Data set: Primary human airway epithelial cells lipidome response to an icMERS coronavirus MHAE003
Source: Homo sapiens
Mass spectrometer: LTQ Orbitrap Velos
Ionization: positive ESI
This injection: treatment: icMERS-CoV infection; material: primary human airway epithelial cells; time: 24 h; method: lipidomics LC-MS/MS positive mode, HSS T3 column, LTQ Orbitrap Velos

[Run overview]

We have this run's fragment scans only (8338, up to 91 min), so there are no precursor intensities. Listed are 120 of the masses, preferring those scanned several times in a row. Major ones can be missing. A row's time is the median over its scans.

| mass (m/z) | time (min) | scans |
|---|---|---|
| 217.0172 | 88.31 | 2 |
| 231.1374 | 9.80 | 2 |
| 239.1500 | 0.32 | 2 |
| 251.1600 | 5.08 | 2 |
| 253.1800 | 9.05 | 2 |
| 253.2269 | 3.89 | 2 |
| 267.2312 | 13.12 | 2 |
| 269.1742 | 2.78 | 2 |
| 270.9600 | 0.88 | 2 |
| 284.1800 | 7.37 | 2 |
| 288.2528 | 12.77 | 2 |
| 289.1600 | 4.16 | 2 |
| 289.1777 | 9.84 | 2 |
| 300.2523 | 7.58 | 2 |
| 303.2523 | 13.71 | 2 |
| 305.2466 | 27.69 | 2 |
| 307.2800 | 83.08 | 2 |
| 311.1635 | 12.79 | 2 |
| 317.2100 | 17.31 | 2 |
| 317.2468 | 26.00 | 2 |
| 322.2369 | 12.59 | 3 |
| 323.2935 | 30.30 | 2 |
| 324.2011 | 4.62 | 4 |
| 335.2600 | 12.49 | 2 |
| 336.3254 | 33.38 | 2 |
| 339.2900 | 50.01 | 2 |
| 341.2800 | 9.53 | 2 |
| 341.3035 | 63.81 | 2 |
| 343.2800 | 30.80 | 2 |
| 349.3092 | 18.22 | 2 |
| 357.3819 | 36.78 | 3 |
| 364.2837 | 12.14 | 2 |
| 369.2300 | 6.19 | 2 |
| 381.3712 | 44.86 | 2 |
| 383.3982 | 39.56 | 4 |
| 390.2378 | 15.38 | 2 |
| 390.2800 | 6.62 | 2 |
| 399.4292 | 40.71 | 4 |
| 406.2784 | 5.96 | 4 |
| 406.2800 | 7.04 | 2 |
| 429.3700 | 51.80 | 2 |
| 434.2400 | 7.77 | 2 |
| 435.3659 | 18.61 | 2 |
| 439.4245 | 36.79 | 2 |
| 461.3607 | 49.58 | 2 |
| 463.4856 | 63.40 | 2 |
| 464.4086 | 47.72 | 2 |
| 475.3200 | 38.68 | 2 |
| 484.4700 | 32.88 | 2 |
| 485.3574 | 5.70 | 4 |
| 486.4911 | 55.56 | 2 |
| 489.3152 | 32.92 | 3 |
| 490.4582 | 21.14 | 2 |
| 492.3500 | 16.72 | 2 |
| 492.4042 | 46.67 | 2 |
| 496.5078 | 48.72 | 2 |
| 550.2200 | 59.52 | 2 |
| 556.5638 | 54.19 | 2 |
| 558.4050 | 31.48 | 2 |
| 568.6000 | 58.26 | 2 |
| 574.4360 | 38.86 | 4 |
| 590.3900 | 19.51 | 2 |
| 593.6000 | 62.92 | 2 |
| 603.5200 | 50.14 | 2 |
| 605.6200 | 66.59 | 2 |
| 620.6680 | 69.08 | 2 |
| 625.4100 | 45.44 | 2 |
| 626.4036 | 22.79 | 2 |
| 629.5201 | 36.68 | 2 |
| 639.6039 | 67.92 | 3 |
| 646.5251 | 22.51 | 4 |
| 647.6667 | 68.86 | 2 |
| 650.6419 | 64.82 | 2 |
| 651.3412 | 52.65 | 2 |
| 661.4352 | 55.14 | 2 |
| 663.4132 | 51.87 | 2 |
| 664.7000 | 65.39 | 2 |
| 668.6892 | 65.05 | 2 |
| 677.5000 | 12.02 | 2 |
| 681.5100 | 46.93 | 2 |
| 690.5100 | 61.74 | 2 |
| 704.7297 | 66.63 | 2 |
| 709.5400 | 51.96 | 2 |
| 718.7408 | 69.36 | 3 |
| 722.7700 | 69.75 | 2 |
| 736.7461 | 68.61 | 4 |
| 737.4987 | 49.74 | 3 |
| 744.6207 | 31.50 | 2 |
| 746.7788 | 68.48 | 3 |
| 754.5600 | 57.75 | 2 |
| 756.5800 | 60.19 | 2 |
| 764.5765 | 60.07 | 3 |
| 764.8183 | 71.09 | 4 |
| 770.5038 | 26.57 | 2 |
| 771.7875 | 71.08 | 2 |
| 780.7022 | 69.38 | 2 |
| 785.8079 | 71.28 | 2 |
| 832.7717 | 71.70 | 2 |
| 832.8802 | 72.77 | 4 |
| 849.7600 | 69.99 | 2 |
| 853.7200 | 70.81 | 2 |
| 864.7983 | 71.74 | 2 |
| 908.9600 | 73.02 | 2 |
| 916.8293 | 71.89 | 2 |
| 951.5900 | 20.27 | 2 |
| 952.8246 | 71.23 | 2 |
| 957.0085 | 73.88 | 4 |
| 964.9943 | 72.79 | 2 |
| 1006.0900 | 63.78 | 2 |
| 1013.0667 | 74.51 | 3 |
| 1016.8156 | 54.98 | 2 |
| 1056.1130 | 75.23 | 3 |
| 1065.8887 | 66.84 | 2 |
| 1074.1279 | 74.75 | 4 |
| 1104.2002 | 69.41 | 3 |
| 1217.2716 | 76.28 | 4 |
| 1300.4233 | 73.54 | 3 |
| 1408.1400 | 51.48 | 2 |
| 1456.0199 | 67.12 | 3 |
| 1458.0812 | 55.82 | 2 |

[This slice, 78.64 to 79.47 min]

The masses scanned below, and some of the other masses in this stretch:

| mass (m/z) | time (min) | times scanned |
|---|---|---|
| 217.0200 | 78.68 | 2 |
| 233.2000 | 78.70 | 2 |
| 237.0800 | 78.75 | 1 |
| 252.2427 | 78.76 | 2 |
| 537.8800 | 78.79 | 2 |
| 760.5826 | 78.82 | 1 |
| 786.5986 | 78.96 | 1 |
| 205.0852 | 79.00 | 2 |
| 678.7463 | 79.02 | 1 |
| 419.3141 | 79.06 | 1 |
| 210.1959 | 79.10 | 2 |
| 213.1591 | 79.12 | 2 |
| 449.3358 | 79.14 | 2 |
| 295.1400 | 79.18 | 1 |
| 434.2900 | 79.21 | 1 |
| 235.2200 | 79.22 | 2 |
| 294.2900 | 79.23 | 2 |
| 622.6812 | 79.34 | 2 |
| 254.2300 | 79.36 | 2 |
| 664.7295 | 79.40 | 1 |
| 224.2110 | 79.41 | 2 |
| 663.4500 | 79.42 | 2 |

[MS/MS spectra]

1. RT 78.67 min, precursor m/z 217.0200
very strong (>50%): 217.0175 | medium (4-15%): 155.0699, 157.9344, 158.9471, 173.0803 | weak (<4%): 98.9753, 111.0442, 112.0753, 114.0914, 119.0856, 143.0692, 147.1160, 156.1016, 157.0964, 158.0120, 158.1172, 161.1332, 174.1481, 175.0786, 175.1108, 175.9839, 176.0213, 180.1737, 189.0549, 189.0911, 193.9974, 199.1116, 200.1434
Formula: undetermined. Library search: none.

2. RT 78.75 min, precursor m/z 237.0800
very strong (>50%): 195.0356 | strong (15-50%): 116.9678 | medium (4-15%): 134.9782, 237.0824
Likely inorganic or metal-containing ion.

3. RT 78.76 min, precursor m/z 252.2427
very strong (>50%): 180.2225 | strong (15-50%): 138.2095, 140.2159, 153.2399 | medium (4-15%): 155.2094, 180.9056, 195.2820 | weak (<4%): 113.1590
Composition C15H30N3+; not identified further. A better scan would help confirm this. Much of the strong signal is not assigned to this ion.

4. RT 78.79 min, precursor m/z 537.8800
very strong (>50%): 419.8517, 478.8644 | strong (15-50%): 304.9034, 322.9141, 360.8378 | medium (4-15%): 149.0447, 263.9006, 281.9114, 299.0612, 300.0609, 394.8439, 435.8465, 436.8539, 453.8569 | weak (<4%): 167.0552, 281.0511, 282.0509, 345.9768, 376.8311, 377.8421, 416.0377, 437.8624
Likely inorganic or metal-containing ion.

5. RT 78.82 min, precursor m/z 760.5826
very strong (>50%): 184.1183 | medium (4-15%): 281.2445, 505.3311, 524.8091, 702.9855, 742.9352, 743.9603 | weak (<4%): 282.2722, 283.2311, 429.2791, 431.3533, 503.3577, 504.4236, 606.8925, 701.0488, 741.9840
Tentative composition C42H83NO8P+. A better scan would help confirm this. Much of the strong signal is not assigned to this ion.

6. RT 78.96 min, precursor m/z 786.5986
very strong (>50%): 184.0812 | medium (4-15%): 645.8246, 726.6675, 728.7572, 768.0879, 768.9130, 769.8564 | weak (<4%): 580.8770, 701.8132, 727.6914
Tentative composition C44H85NO8P+.

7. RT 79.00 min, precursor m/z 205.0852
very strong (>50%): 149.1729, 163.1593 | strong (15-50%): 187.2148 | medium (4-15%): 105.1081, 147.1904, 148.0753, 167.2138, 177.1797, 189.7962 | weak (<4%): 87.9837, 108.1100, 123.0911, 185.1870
Tentative composition C12H13O3+. A better scan would help confirm this. Much of the strong signal is not assigned to this ion.

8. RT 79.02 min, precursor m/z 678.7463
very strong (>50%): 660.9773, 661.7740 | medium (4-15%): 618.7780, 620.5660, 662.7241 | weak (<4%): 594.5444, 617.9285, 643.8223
Likely inorganic or metal-containing ion. A better scan would help confirm this.

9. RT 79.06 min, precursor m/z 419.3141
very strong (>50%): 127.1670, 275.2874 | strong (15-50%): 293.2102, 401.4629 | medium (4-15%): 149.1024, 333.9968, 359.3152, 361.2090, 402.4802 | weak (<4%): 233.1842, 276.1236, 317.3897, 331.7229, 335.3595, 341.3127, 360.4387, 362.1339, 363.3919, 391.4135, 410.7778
Tentative composition C26H43O4+. A better scan would help confirm this. Much of the strong signal is not assigned to this ion.

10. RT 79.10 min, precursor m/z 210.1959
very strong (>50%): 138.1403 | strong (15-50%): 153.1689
Likely formula C12H23N3 ([M+H]+, ion C12H24N3+). A better scan would help confirm this.

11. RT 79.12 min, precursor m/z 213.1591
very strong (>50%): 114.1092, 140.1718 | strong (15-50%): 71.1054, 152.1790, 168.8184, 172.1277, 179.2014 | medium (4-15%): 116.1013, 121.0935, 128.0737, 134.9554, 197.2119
Composition C11H21N2O2+; not identified further. A better scan would help confirm this. Much of the strong signal is not assigned to this ion.

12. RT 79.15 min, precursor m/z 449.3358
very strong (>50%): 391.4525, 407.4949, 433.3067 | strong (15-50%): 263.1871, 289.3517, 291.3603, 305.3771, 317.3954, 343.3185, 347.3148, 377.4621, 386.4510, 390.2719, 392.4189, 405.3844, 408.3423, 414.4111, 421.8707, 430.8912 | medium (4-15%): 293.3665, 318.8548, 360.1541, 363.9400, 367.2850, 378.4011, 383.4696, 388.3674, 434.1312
Tentative composition C26H45N2O4+.

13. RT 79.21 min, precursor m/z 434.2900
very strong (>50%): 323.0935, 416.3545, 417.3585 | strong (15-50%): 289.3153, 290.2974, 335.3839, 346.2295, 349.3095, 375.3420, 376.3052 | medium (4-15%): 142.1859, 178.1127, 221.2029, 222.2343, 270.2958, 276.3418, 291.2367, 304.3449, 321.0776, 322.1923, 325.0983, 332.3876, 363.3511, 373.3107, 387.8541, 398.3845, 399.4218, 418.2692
Tentative composition C25H40NO5+. A better scan would help confirm this. Much of the strong signal is not assigned to this ion.

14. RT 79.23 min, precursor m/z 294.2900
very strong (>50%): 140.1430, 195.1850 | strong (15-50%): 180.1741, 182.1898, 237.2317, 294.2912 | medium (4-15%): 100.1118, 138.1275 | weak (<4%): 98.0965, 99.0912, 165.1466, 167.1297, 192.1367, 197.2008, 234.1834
Likely formula C18H35N3 ([M+H]+, ion C18H36N3+).
Annotated peaks: 294.2912 = C18H36N3+ (precursor) | 237.2317 = C15H29N2+ | 195.1850 = C12H23N2+ | 182.1898 = C12H24N+ | 180.1741 = C12H22N+ | 140.1430 = C9H18N+ | 138.1275 = C9H16N+ | 100.1118 = C6H14N+

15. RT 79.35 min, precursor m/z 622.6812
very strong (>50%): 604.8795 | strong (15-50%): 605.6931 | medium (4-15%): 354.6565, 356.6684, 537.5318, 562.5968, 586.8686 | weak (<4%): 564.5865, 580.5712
Likely inorganic or metal-containing ion.

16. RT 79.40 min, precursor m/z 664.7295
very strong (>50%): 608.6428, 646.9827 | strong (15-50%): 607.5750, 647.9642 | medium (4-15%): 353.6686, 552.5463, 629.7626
Likely inorganic or metal-containing ion.

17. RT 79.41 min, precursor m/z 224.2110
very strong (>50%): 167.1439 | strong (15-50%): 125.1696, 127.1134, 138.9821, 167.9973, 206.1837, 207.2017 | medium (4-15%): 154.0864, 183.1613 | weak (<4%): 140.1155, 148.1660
Composition C13H26N3+; not identified further. A better scan would help confirm this. Much of the strong signal is not assigned to this ion.

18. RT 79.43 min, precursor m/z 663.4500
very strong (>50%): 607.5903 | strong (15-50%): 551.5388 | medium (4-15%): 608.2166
Composition C42H64O4P+; not identified further. A better scan would help confirm this. Much of the strong signal is not assigned to this ion.

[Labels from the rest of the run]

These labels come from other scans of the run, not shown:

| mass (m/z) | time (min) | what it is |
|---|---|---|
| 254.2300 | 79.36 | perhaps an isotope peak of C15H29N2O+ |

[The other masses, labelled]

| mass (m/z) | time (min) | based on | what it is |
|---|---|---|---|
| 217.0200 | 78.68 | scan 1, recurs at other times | unknown (perhaps background, or a peak's tail) |
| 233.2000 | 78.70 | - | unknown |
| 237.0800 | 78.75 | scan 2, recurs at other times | probably an inorganic or metal-containing ion (perhaps background, or a peak's tail) |
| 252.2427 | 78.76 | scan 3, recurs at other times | probably C15H30N3+ (the spectrum may be mixed) (perhaps background, or a peak's tail) |
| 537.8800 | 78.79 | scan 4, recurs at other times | probably an inorganic or metal-containing ion (perhaps background, or a peak's tail) |
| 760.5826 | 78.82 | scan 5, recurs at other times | tentatively C42H83NO8P+ (the spectrum may be mixed) (perhaps background, or a peak's tail) |
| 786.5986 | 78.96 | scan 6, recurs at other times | tentatively C44H85NO8P+ (perhaps background, or a peak's tail) |
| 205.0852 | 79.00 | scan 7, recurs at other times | tentatively C12H13O3+ (the spectrum may be mixed) (perhaps background, or a peak's tail) |
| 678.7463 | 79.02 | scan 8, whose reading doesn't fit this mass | unknown |
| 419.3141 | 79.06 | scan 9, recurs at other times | tentatively C26H43O4+ (the spectrum may be mixed) (perhaps background, or a peak's tail) |
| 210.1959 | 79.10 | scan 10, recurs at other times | probably C12H23N3 [M+H]+ (perhaps background, or a peak's tail) |
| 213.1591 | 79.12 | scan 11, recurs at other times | probably C11H21N2O2+ (the spectrum may be mixed) (perhaps background, or a peak's tail) |
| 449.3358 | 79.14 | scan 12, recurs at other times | tentatively C26H45N2O4+ (perhaps background, or a peak's tail) |
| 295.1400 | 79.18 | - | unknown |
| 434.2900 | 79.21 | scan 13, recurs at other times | tentatively C25H40NO5+ (the spectrum may be mixed) (perhaps background, or a peak's tail) |
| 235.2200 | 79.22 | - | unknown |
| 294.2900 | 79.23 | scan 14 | probably C18H35N3 [M+H]+ |
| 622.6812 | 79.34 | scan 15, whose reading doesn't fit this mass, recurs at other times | unknown (perhaps background, or a peak's tail) |
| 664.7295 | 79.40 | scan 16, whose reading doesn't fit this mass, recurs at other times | unknown (perhaps background, or a peak's tail) |
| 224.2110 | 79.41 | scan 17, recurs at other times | probably C13H26N3+ (the spectrum may be mixed) (perhaps background, or a peak's tail) |
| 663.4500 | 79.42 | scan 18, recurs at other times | probably C42H64O4P+ (the spectrum may be mixed) (perhaps background, or a peak's tail) |